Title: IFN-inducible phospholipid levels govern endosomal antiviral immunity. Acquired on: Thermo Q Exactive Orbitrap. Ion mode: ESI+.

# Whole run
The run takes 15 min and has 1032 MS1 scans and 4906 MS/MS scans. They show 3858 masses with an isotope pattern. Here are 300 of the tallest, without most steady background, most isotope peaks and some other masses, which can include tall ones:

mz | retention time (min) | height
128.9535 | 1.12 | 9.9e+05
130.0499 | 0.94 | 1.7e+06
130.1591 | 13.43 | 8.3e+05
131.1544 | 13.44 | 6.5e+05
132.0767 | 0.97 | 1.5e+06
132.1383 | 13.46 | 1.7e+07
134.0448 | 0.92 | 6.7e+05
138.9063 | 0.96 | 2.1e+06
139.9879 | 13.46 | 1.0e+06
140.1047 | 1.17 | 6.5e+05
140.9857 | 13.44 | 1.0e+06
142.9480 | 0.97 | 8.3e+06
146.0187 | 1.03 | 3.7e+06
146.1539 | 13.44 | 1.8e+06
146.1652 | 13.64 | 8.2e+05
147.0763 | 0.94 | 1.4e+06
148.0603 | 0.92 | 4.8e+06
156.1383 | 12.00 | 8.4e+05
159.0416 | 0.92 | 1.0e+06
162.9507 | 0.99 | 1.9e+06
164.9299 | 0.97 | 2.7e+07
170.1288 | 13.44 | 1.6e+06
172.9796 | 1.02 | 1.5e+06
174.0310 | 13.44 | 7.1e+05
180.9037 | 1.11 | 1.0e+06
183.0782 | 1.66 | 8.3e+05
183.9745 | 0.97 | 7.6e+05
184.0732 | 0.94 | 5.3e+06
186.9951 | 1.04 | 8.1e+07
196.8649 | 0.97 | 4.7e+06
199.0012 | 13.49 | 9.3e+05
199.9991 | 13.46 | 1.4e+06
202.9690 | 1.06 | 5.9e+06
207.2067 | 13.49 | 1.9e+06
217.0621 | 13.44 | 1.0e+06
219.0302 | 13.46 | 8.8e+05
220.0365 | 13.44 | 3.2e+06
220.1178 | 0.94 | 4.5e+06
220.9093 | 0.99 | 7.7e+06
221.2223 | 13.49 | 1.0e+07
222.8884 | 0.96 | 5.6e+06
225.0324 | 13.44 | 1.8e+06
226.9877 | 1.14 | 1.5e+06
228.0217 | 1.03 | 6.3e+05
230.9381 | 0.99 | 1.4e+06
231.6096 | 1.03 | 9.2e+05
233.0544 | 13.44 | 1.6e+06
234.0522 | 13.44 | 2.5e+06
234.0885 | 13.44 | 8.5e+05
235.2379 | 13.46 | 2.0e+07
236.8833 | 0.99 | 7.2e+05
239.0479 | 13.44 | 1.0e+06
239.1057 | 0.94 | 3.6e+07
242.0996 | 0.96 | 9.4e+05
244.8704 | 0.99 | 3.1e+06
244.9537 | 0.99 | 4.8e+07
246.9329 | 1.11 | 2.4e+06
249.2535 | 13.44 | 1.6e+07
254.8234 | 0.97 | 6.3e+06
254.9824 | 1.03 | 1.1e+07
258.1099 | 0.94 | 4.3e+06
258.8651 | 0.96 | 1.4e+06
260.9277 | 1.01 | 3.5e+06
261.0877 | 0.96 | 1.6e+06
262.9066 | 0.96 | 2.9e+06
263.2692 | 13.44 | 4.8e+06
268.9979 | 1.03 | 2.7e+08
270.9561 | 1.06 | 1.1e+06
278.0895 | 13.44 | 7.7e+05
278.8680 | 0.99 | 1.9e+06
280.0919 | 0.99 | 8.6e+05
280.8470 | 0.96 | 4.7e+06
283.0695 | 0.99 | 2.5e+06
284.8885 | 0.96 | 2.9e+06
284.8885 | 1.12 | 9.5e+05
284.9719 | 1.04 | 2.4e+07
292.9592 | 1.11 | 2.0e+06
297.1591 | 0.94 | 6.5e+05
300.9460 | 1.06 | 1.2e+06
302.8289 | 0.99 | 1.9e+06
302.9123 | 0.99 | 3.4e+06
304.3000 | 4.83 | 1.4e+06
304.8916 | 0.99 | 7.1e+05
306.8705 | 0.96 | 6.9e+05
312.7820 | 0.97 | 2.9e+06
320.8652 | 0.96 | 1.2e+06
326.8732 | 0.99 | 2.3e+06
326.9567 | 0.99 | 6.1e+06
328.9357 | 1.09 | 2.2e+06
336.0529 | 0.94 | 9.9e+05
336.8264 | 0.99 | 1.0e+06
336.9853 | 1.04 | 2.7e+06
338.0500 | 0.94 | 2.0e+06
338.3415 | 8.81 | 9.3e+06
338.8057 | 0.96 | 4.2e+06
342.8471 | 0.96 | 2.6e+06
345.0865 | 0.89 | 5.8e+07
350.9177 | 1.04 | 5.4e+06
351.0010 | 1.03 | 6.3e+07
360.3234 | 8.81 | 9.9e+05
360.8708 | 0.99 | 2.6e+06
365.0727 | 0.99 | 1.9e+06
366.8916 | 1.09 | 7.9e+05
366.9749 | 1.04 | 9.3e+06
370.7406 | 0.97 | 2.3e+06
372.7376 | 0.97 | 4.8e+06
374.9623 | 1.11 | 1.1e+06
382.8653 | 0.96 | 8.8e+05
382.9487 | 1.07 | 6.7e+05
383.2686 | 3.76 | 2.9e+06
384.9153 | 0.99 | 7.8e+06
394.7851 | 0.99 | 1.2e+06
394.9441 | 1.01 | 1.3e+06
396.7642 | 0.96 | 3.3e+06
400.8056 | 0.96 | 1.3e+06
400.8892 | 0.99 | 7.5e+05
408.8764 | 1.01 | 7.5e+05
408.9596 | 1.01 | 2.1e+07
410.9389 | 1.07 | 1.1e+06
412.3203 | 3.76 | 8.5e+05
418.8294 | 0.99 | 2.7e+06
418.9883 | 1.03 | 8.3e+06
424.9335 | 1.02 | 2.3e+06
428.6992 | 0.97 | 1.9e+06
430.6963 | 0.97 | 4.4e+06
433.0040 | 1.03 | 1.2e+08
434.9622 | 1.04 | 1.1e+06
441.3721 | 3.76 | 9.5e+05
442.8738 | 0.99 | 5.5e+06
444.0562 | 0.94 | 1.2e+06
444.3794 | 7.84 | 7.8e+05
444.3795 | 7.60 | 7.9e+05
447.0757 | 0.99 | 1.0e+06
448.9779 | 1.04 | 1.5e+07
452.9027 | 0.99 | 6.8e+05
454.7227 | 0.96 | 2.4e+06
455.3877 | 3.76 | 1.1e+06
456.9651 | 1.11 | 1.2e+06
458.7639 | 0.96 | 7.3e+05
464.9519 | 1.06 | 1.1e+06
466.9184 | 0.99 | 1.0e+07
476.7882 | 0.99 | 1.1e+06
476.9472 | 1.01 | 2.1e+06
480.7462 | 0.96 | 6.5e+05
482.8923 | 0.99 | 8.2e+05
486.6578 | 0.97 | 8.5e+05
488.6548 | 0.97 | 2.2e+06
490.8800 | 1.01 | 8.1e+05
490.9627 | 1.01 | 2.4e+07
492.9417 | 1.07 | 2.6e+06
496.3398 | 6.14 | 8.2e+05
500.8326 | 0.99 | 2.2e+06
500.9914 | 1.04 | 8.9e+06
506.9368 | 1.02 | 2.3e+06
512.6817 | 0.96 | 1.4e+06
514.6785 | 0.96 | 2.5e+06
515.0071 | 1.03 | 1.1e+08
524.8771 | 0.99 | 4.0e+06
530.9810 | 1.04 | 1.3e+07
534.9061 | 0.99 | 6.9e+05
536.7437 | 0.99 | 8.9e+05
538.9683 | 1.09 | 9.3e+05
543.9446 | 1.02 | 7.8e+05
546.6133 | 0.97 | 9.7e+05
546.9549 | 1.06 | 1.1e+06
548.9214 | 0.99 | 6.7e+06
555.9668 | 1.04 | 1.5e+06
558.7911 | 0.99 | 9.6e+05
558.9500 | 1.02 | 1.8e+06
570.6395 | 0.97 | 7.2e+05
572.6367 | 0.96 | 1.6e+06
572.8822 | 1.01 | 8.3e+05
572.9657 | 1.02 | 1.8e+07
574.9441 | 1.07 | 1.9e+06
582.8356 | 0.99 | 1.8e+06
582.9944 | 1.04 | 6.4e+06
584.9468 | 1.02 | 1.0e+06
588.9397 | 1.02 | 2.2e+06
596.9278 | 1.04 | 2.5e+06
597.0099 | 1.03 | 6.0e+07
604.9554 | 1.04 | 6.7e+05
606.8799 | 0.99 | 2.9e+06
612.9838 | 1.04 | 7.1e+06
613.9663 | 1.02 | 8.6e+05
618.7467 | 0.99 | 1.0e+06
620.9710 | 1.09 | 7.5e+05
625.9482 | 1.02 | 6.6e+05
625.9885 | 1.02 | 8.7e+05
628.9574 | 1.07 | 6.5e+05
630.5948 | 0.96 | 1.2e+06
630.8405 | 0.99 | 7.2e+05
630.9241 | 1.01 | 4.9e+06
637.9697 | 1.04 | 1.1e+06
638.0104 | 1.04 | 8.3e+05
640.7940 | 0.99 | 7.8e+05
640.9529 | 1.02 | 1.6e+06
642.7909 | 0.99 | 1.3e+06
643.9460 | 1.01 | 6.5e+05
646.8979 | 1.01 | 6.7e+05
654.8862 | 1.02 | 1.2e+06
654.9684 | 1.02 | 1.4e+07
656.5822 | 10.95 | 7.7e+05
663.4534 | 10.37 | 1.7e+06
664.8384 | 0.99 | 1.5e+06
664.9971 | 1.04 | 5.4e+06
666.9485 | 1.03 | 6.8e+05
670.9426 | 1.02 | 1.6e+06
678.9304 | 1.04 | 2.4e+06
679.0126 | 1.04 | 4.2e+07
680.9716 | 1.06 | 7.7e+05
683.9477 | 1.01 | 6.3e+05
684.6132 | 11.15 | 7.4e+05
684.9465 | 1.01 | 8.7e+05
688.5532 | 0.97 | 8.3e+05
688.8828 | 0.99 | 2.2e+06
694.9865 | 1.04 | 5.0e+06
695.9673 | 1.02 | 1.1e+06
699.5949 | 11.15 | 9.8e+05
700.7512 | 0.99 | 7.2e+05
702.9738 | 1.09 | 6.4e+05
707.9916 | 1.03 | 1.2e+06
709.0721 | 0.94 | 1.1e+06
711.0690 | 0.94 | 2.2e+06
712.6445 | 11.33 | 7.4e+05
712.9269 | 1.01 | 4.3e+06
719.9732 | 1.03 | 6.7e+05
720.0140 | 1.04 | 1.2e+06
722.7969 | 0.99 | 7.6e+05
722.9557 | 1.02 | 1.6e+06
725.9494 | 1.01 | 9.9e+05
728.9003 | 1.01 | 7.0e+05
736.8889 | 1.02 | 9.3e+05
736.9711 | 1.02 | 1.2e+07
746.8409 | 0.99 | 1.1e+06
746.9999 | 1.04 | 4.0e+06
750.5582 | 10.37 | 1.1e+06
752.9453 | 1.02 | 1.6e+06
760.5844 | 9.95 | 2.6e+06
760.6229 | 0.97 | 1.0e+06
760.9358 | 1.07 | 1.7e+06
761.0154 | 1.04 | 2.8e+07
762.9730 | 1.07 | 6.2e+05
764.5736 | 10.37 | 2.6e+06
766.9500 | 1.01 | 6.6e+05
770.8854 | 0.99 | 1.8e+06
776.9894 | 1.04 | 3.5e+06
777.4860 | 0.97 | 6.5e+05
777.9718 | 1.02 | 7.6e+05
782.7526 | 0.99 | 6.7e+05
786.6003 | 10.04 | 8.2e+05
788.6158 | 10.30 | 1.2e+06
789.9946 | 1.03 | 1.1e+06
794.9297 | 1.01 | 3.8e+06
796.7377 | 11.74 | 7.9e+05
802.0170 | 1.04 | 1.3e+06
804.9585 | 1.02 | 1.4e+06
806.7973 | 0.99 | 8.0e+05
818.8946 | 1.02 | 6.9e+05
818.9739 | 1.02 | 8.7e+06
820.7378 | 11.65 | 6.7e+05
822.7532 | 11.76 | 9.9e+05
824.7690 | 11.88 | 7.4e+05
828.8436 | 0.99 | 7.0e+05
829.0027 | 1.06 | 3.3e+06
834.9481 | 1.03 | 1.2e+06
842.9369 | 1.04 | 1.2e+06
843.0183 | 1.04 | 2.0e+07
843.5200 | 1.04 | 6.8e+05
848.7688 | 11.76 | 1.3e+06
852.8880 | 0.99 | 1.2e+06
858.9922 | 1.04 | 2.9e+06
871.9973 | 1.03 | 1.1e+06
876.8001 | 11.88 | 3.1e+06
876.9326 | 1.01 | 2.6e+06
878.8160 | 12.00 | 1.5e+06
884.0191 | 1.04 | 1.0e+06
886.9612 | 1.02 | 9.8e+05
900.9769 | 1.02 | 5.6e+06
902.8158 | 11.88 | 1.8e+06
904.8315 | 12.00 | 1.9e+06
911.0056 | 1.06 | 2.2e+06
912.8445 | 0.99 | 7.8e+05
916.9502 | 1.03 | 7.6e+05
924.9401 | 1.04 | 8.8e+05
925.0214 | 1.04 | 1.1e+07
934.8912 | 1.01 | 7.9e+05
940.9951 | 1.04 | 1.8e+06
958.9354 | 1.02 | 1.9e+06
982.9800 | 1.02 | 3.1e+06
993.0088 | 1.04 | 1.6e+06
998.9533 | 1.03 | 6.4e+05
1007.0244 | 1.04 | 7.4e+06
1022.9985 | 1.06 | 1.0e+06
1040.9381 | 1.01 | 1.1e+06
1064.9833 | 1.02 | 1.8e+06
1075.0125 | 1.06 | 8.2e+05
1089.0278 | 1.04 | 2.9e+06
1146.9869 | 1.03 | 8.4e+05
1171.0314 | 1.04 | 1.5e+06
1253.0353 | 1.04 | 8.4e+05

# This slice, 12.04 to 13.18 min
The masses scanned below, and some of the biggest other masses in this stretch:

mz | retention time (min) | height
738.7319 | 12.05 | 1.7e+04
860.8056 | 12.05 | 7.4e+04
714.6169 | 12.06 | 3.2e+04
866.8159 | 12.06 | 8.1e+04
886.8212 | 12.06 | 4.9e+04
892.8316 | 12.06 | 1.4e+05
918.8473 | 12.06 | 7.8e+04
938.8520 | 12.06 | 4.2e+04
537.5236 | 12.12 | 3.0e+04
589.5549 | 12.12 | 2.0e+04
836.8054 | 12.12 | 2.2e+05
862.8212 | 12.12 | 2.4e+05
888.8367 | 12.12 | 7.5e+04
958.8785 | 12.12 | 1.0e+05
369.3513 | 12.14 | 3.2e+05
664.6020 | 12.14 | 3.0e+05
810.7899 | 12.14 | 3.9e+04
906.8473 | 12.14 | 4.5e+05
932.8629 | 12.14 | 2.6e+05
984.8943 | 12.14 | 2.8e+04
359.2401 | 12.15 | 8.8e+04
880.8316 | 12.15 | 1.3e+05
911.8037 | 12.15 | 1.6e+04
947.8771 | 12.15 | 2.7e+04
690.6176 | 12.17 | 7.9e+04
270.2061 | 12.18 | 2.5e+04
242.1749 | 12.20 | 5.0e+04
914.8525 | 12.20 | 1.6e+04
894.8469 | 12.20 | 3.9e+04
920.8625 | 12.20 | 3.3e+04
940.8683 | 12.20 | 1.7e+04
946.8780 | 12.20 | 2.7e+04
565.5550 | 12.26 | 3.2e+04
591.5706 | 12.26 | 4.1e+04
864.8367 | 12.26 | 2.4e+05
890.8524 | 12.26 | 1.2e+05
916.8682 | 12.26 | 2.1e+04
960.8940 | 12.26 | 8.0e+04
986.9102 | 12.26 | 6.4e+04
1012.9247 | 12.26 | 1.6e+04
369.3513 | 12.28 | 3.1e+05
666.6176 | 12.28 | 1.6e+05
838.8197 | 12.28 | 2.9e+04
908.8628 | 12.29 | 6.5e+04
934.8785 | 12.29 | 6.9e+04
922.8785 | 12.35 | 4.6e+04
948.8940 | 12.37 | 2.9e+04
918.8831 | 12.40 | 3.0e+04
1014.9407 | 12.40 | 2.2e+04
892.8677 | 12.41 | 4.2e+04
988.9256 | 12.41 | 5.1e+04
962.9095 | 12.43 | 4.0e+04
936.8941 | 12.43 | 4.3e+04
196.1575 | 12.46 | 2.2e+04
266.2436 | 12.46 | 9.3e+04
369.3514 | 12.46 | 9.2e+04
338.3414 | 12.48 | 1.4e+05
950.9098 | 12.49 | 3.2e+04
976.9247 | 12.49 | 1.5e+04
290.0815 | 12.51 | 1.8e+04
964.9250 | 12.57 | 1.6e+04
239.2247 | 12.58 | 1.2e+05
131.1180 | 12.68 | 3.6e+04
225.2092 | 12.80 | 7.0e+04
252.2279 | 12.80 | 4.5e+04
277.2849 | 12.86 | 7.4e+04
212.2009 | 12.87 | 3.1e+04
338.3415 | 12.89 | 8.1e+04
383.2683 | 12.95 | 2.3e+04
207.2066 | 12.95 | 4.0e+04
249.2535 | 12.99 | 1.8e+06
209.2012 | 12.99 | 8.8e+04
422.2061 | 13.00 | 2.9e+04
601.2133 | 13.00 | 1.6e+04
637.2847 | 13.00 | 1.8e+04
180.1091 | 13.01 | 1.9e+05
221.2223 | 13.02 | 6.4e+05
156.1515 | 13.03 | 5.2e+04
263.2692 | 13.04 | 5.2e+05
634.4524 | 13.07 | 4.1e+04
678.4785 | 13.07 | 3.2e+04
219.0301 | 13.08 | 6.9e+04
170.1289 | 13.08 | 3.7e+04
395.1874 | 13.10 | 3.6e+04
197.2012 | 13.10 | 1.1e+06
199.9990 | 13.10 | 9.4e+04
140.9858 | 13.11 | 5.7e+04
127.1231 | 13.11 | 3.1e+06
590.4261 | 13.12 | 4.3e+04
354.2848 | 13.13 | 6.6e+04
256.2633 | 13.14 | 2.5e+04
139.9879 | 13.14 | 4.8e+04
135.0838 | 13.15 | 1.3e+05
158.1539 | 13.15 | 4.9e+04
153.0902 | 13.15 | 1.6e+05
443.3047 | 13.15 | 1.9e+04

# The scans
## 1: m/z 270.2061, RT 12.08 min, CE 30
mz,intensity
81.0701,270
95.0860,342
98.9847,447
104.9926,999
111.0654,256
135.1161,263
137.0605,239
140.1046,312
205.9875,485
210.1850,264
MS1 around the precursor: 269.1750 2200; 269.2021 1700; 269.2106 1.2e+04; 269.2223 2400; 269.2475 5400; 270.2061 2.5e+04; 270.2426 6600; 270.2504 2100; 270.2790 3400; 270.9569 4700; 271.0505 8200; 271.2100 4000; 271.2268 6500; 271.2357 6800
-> Losses from the precursor: C2H4O2 to 210.1850. By mass alone: 95.0860 C7H11+, 81.0701 C6H9+.

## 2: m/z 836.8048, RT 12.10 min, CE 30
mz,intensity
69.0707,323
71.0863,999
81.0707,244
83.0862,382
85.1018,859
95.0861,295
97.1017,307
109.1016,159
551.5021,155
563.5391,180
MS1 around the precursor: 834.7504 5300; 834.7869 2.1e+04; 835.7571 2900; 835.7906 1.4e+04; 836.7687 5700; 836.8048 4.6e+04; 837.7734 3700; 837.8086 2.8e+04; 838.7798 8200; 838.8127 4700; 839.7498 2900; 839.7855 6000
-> C53H106NO5+; most likely C53H102O5 as [M+NH4]+. No structure assigned. (p = 0.92). Class: Glycerolipids.
Annotated peaks:
m/z 109.1016 C8H13+
m/z 97.1017 C7H13+
m/z 95.0861 C7H11+
m/z 85.1018 C6H13+
m/z 83.0862 C6H11+
m/z 81.0707 C6H9+
m/z 71.0863 C5H11+
m/z 69.0707 C5H9+

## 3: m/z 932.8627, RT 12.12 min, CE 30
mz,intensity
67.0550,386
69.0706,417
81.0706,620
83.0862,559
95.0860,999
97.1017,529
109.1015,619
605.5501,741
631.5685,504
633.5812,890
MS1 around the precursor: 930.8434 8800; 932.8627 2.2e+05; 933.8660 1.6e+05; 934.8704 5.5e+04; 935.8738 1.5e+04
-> [M+NH4]+ of TG 56:2, C59H110O6 (rule-based lipid annotation).
Annotated peaks:
m/z 631.5685 C41H75O4+
m/z 109.1015 C8H13+
m/z 97.1017 C7H13+
m/z 95.0860 C7H11+
m/z 83.0862 C6H11+
m/z 81.0706 C6H9+
m/z 69.0706 C5H9+
m/z 67.0550 C5H7+

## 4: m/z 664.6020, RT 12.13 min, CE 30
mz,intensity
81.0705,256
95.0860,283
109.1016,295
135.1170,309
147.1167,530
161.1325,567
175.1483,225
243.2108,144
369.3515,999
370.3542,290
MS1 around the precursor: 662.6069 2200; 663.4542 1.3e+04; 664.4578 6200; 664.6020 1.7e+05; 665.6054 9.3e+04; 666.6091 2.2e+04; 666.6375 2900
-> Fragments are those of a cholesteryl ester. Mass fits CE 18:3, C45H74O2, as [M+NH4]+.
Annotated peaks:
m/z 243.2108 C18H27+
m/z 175.1483 C13H19+
m/z 161.1325 C12H17+
m/z 147.1167 C11H15+
m/z 135.1170 C10H15+
m/z 109.1016 C8H13+
m/z 95.0860 C7H11+
m/z 81.0705 C6H9+

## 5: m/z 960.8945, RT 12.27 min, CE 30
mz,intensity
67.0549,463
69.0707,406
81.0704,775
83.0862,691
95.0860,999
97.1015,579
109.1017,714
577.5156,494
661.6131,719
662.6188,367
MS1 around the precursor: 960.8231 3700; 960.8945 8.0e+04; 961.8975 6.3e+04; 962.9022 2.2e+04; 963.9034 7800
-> Tentative composition C61H118NO6+.
Annotated peaks:
m/z 109.1017 C8H13+
m/z 97.1015 C7H13+
m/z 95.0860 C7H11+
m/z 83.0862 C6H11+
m/z 81.0704 C6H9+
m/z 69.0707 C5H9+
m/z 67.0549 C5H7+

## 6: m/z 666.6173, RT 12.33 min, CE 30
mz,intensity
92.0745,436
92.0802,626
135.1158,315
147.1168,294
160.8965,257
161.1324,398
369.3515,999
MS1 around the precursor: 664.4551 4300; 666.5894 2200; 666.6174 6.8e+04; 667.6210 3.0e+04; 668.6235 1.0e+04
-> Level 3: CE 18:2 | C45H76O2 | [M+NH4]+.
Annotated peaks:
m/z 161.1324 C12H17+
m/z 147.1168 C11H15+

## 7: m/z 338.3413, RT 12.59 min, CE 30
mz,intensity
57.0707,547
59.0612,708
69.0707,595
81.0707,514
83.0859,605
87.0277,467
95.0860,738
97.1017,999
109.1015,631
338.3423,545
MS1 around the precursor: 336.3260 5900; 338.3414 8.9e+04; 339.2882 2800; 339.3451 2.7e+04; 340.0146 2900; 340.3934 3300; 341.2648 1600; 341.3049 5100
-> Composition C22H44NO+; not identified further. (p = 0.98).
Annotated peaks:
m/z 338.3423 C22H44NO+ (precursor)
m/z 109.1015 C8H13+
m/z 97.1017 C7H13+
m/z 95.0860 C7H11+
m/z 83.0859 C6H11+
m/z 81.0707 C6H9+
m/z 69.0707 C5H9+
m/z 57.0707 C4H9+

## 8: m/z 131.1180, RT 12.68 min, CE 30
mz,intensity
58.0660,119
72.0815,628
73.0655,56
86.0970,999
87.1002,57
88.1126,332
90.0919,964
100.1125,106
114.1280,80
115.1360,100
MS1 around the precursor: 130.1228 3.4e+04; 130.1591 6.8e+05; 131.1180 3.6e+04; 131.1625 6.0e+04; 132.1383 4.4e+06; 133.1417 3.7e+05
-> Composition C6H15N2O+; not identified further. (p = 1.00).
Annotated peaks:
m/z 90.0919 C4H12NO+ loss of C2H3N
m/z 88.1126 C5H14N+ loss of HNCO
m/z 86.0970 C5H12N+ loss of CH3NO
m/z 73.0655 C4H9O+ loss of C2H6N2
m/z 72.0815 C4H10N+ loss of C2H5NO
m/z 58.0660 C3H8N+ loss of C3H7NO

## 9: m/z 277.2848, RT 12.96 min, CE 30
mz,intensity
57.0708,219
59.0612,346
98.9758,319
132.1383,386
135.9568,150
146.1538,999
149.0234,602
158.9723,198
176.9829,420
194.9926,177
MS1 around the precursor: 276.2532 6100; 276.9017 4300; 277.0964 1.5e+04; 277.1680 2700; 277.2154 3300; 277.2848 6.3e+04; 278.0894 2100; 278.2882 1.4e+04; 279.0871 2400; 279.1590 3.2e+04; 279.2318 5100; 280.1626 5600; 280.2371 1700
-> By mass alone: 132.1383 C7H18NO+.

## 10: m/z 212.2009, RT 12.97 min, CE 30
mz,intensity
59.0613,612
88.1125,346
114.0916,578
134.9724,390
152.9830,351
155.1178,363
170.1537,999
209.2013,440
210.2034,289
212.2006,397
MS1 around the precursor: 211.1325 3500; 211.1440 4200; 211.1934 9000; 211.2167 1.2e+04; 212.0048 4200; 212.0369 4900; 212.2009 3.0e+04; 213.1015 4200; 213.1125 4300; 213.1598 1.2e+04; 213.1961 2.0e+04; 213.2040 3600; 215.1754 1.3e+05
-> C13H26NO+; most likely C13H25NO as [M+H]+. No structure assigned.

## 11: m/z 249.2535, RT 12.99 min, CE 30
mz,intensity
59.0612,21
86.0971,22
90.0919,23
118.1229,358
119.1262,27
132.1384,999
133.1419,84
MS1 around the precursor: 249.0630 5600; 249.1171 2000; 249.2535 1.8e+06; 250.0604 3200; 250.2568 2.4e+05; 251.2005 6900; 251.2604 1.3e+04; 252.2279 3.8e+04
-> By mass alone: 132.1384 C7H18NO+, 118.1229 C6H16NO+.

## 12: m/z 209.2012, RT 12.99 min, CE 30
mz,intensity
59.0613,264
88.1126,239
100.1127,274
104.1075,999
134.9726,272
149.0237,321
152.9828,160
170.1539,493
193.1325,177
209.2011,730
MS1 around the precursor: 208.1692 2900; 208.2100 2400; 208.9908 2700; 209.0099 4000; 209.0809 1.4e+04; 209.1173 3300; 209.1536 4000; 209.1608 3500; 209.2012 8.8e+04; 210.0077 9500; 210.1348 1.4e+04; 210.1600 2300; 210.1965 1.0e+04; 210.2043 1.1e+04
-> Tentative composition C13H25N2+. The call may need more than this one scan. Some main peaks are unassigned, so the spectrum may be mixed.

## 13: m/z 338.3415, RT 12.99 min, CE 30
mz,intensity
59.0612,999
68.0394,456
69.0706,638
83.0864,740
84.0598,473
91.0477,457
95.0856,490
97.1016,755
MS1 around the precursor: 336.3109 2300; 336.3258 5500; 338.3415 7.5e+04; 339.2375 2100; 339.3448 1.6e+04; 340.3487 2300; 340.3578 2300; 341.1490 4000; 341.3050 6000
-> Tentative composition C22H44NO+. (p = 0.87).
Annotated peaks:
m/z 97.1016 C7H13+
m/z 95.0856 C7H11+
m/z 83.0864 C6H11+
m/z 69.0706 C5H9+

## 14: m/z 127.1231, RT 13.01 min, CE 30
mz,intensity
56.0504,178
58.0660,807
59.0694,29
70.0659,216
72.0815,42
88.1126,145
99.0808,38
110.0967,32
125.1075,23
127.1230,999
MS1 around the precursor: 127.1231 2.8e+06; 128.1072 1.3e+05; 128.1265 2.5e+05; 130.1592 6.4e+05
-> C7H15N2+; most likely C7H14N2 as [M+H]+. No structure assigned. (p = 0.71).
Annotated peaks:
m/z 127.1230 C7H15N2+ (precursor)
m/z 110.0967 C7H12N+ loss of NH3
m/z 88.1126 C5H14N+ loss of C2HN
m/z 72.0815 C4H10N+ loss of C3H5N
m/z 70.0659 C4H8N+ loss of C3H7N
m/z 58.0660 C3H8N+ loss of C4H7N
m/z 56.0504 C3H6N+ loss of C4H9N

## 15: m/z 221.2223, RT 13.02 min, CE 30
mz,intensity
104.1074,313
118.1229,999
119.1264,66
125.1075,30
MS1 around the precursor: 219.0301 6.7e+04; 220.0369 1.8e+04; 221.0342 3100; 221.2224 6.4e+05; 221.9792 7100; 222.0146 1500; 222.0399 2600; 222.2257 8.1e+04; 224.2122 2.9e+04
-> By mass alone: 118.1229 C6H16NO+, 104.1074 C5H14NO+. Often a marker: 104.1074 (choline); isomers are possible.

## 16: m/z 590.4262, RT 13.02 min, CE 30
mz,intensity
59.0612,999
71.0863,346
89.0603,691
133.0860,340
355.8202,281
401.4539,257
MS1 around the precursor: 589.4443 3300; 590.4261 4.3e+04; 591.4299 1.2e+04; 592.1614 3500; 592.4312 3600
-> Tentative composition C31H60NO9+. Some main peaks are unassigned, so the spectrum may be mixed.

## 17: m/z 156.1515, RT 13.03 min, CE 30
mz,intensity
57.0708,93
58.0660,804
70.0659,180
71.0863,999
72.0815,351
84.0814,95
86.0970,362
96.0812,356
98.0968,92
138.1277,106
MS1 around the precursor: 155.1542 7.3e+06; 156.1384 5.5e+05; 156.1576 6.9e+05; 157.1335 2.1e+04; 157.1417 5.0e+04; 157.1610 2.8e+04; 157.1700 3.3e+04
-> By mass alone: 98.0968 C6H12N+, 96.0812 C6H10N+, 86.0970 C5H12N+, 84.0814 C5H10N+, 72.0815 C4H10N+. Often a marker: 86.0970 (leucine or isoleucine immonium); isomers are possible. The spectrum may be mixed.

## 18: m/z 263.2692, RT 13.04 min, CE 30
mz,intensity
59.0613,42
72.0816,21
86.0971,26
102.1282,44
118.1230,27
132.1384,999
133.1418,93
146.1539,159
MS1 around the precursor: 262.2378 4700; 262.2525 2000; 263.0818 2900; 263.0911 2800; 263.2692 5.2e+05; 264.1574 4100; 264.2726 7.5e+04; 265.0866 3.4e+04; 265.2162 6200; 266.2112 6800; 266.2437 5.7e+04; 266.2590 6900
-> C14H35N2O2+; most likely C7H17NO as [2M+H]+. No structure assigned. Another ion of the same compound would help confirm this. (p = 0.71).
Annotated peaks:
m/z 146.1539 C8H20NO+ loss of C6H15NO
m/z 132.1384 C7H18NO+ loss of C7H17NO
m/z 102.1282 C6H16N+ loss of C8H19NO2
m/z 59.0613 C2H7N2+

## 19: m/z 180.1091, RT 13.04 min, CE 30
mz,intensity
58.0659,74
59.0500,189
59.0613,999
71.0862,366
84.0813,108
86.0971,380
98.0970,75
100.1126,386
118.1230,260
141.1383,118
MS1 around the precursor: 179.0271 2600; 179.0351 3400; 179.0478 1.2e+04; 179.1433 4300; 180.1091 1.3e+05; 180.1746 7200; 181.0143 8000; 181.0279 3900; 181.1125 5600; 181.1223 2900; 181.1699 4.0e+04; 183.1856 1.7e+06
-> No annotation.

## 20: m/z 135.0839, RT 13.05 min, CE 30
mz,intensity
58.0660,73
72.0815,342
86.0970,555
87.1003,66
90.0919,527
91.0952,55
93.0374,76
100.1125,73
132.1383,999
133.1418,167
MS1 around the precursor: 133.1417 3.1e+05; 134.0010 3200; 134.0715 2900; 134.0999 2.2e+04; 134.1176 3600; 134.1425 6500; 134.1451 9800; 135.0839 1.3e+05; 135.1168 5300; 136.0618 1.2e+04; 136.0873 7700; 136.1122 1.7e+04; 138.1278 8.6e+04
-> Not annotated.

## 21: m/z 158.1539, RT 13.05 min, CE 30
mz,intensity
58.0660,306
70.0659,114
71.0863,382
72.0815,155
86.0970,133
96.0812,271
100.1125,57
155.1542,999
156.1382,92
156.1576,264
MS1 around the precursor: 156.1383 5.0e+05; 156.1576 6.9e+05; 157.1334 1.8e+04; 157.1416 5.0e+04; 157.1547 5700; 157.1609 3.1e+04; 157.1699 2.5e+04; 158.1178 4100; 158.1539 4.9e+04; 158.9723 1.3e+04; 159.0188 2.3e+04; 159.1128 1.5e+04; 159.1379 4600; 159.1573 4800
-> C9H20NO+; most likely C9H19NO as [M+H]+. No structure assigned. (p = 0.76).
Annotated peaks:
m/z 100.1125 C6H14N+ loss of C3H6O
m/z 96.0812 C6H10N+
m/z 86.0970 C5H12N+ loss of C4H8O
m/z 72.0815 C4H10N+ loss of C5H10O
m/z 71.0863 C5H11+ loss of C4H9NO
m/z 70.0659 C4H8N+ loss of C5H12O
m/z 58.0660 C3H8N+ loss of C6H12O

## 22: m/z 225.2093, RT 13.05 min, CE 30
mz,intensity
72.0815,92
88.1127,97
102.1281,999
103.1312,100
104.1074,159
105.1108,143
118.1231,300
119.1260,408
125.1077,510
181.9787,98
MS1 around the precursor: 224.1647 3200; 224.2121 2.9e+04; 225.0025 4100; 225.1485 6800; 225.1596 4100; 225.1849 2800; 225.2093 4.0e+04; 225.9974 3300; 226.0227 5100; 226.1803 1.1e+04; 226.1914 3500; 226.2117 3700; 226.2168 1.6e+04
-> By mass alone: 125.1077 C7H13N2+, 102.1281 C6H16N+, 88.1127 C5H14N+, 72.0815 C4H10N+.

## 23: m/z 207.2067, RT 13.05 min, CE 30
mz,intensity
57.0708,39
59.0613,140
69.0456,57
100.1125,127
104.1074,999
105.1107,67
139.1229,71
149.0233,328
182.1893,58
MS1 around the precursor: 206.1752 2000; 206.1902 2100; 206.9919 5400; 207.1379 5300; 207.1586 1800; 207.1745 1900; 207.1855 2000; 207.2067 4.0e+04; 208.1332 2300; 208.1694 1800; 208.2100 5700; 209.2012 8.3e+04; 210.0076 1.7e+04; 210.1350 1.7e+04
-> The ion at 104.1074 would be the monomer if this is a proton-bound dimer. By mass alone: 104.1074 C5H14NO+. Often a marker: 104.1074 (choline); isomers are possible.

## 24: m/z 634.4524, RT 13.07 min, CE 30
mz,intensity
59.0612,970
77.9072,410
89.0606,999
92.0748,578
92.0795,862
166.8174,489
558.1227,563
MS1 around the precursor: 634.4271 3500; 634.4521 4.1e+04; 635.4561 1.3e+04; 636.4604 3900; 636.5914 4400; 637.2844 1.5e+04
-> [M+NH4]+ of C33H60O10; best candidate, uncertain: Nonoxynol-9, CCCCCCCCCc1ccc(OCCOCCOCCOCCOCCOCCOCCOCCOCCO)cc1. Some main peaks are unassigned, so the spectrum may be mixed.

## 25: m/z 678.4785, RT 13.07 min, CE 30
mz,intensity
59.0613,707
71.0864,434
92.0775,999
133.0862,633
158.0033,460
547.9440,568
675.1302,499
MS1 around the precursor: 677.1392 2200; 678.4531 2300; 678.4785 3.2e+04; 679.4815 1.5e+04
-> Tentative composition C35H68NO11+. This scan alone may not settle the call. Some main peaks are unassigned, so the spectrum may be mixed.

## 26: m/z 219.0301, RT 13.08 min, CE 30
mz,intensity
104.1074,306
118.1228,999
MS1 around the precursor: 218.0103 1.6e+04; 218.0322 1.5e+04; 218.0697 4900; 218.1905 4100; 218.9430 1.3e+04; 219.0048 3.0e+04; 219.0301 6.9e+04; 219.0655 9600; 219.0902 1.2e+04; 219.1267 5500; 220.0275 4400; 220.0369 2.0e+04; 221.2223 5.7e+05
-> Not annotated. The spectrum may be mixed.

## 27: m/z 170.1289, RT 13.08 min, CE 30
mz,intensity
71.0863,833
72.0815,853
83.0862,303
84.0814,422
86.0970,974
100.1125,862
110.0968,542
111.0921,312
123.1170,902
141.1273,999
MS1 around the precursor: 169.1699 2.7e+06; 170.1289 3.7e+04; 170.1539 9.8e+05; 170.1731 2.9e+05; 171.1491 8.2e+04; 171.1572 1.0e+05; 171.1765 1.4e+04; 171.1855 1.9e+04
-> Tentative composition C8H16N3O+. (p = 0.59) The spectrum may be mixed.
Annotated peaks:
m/z 111.0921 C6H11N2+ loss of C2H5NO
m/z 110.0968 C7H12N+ loss of CH4N2O
m/z 100.1125 C6H14N+ loss of C2H2N2O
m/z 86.0970 C5H12N+ loss of C3H4N2O
m/z 84.0814 C5H10N+ loss of C3H6N2O
m/z 83.0862 C6H11+ loss of C2H5N3O
m/z 72.0815 C4H10N+ loss of C4H6N2O
m/z 71.0863 C5H11+ loss of C3H5N3O

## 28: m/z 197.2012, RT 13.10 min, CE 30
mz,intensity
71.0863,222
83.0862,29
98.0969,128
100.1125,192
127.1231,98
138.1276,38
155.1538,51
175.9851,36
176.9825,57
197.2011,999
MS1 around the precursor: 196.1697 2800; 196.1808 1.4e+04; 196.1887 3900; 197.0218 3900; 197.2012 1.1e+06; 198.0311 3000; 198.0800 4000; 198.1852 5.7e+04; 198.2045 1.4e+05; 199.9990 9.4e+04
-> C12H25N2+; most likely C12H24N2 as [M+H]+. No structure assigned. (p = 0.80).
Annotated peaks:
m/z 197.2011 C12H25N2+ (precursor)
m/z 138.1276 C9H16N+ loss of C3H9N
m/z 127.1231 C7H15N2+ loss of C5H10
m/z 100.1125 C6H14N+ loss of C6H11N
m/z 98.0969 C6H12N+ loss of C6H13N
m/z 83.0862 C6H11+ loss of C6H14N2
m/z 71.0863 C5H11+ loss of C7H14N2

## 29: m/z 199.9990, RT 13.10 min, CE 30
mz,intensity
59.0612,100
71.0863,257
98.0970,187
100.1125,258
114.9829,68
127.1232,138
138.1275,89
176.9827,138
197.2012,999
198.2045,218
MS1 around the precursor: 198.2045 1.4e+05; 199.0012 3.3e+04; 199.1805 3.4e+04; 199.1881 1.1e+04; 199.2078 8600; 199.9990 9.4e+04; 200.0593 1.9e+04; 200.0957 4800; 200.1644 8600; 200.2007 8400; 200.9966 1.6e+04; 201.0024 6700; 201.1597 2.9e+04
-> Unassigned.

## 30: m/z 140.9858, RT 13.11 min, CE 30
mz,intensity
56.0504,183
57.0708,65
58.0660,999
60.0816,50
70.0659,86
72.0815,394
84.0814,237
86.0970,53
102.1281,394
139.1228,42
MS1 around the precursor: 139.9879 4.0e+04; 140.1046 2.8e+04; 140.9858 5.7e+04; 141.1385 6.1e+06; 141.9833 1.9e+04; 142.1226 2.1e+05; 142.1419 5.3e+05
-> Unassigned. The spectrum may be mixed.

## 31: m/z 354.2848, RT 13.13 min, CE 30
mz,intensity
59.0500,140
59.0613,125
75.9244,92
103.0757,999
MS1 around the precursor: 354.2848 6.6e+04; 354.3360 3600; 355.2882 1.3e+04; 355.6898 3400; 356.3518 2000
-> Tentative composition C17H40NO6+. (p = 0.51).
Annotated peaks:
m/z 103.0757 C5H11O2+
m/z 59.0500 C3H7O+

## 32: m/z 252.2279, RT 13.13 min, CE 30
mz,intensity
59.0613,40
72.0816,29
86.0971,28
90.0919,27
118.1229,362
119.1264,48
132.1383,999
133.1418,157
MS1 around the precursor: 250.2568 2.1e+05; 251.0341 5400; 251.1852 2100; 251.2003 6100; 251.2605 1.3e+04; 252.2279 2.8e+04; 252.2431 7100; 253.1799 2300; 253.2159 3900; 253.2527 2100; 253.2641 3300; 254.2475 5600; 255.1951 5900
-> By mass alone: 132.1383 C7H18NO+, 118.1229 C6H16NO+.

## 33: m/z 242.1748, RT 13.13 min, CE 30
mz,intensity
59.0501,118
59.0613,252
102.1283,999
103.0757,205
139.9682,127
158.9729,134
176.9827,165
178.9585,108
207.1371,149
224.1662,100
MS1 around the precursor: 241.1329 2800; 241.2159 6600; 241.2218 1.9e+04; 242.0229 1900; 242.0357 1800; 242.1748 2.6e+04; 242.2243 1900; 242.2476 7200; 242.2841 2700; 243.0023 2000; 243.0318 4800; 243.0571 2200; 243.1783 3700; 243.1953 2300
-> Tentative composition C13H24NO3+. The call may need more than this one scan. (p = 0.65).
Annotated peaks:
m/z 224.1662 C13H22NO2+ loss of H2O
m/z 103.0757 C5H11O2+ loss of C8H13NO
m/z 59.0501 C3H7O+ loss of C10H17NO2

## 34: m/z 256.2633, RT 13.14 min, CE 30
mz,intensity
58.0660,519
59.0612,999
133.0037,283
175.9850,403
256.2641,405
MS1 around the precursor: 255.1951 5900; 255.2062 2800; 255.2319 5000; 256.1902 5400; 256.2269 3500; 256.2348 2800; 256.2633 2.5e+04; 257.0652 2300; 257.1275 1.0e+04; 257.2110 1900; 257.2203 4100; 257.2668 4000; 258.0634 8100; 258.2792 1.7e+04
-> Tentative composition C16H34NO+. This scan alone may not settle the call. Some main peaks are unassigned, so the spectrum may be mixed.

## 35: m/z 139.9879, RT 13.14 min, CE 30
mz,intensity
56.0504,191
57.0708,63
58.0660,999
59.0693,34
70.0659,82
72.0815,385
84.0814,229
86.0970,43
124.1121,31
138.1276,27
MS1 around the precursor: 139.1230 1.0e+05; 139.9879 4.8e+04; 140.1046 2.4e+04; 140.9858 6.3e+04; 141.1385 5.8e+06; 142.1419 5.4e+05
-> Not annotated. The spectrum may be mixed.

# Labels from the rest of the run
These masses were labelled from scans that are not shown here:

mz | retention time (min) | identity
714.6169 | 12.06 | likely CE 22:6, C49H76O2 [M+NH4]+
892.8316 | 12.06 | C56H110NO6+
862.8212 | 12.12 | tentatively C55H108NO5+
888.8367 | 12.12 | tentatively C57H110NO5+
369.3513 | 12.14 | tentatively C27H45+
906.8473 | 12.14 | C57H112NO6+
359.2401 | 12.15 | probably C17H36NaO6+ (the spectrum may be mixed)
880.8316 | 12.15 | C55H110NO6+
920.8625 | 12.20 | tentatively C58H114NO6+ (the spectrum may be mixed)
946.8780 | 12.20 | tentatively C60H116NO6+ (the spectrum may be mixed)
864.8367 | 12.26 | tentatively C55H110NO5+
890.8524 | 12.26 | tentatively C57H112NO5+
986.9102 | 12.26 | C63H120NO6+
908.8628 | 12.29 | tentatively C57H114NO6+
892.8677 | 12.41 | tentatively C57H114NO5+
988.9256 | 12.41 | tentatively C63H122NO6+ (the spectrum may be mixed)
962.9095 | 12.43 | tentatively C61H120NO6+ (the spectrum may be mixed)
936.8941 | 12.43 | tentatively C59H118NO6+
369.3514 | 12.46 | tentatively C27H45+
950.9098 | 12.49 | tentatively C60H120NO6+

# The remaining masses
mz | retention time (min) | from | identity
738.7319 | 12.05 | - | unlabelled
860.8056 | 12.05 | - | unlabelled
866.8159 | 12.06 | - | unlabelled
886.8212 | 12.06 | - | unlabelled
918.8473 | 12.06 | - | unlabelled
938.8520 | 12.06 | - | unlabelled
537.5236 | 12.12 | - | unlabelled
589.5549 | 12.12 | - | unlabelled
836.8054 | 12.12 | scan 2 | probably C53H102O5 [M+NH4]+
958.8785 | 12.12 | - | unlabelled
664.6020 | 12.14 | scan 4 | CE 18:3, C45H74O2 [M+NH4]+
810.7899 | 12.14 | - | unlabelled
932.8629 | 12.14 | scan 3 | TG 56:2, C59H110O6 [M+NH4]+
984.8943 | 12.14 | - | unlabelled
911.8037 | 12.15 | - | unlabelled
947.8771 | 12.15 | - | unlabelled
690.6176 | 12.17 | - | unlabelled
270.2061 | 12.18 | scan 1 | unlabelled
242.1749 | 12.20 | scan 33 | tentatively C13H24NO3+
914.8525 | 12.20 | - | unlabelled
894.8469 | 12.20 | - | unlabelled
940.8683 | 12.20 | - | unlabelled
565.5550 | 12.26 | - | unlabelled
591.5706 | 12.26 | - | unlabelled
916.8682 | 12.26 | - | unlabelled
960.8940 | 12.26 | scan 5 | tentatively C61H118NO6+
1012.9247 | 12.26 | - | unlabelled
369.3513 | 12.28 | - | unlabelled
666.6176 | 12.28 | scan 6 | CE 18:2, C45H76O2 [M+NH4]+
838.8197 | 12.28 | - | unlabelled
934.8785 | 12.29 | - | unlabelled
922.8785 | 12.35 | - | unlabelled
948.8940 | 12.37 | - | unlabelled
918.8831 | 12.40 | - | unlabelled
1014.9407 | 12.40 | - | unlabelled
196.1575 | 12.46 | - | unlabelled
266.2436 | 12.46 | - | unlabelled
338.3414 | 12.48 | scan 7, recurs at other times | C22H44NO+ (perhaps background, or a peak's tail)
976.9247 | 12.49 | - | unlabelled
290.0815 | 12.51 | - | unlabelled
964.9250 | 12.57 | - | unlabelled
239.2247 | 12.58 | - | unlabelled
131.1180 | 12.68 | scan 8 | C6H15N2O+
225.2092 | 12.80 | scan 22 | unlabelled
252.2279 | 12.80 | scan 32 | unlabelled
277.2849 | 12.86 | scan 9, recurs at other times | unlabelled (perhaps background, or a peak's tail)
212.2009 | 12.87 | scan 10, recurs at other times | probably C13H25NO [M+H]+ (perhaps background, or a peak's tail)
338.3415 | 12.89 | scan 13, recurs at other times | tentatively C22H44NO+ (perhaps background, or a peak's tail)
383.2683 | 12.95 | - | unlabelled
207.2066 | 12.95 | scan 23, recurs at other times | unlabelled (perhaps background, or a peak's tail)
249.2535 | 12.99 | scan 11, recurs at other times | unlabelled (perhaps background, or a peak's tail)
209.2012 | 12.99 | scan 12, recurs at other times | tentatively C13H25N2+ (the spectrum may be mixed) (perhaps background, or a peak's tail)
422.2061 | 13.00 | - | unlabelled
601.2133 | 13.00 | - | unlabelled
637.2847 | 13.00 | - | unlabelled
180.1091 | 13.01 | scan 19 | unlabelled
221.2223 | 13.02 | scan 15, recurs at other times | unlabelled (perhaps background, or a peak's tail)
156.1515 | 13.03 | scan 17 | unlabelled
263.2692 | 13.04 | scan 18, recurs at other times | probably C7H17NO [2M+H]+ (perhaps background, or a peak's tail)
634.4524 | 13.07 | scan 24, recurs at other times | tentatively Nonoxynol-9, C33H60O10 [M+NH4]+ (the spectrum may be mixed), usually a lab contaminant (perhaps background, or a peak's tail)
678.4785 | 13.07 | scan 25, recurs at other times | tentatively C35H68NO11+ (the spectrum may be mixed) (perhaps background, or a peak's tail)
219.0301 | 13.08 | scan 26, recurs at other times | unlabelled (perhaps background, or a peak's tail)
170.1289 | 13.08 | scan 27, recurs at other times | tentatively C8H16N3O+ (the spectrum may be mixed) (perhaps background, or a peak's tail)
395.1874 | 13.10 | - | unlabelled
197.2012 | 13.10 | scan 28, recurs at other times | probably C12H24N2 [M+H]+ (perhaps background, or a peak's tail)
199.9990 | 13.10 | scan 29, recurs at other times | unlabelled (perhaps background, or a peak's tail)
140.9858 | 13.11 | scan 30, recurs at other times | unlabelled (perhaps background, or a peak's tail)
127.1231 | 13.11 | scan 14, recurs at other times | probably C7H14N2 [M+H]+ (perhaps background, or a peak's tail)
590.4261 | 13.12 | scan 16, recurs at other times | tentatively C31H60NO9+ (the spectrum may be mixed) (perhaps background, or a peak's tail)
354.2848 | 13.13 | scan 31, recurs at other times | tentatively C17H40NO6+ (perhaps background, or a peak's tail)
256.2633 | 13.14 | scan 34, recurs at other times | tentatively C16H34NO+ (the spectrum may be mixed) (perhaps background, or a peak's tail)
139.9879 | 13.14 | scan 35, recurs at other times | unlabelled (perhaps background, or a peak's tail)
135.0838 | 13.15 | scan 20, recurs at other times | unlabelled (perhaps background, or a peak's tail)
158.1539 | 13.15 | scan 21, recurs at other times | probably C9H19NO [M+H]+ (perhaps background, or a peak's tail)
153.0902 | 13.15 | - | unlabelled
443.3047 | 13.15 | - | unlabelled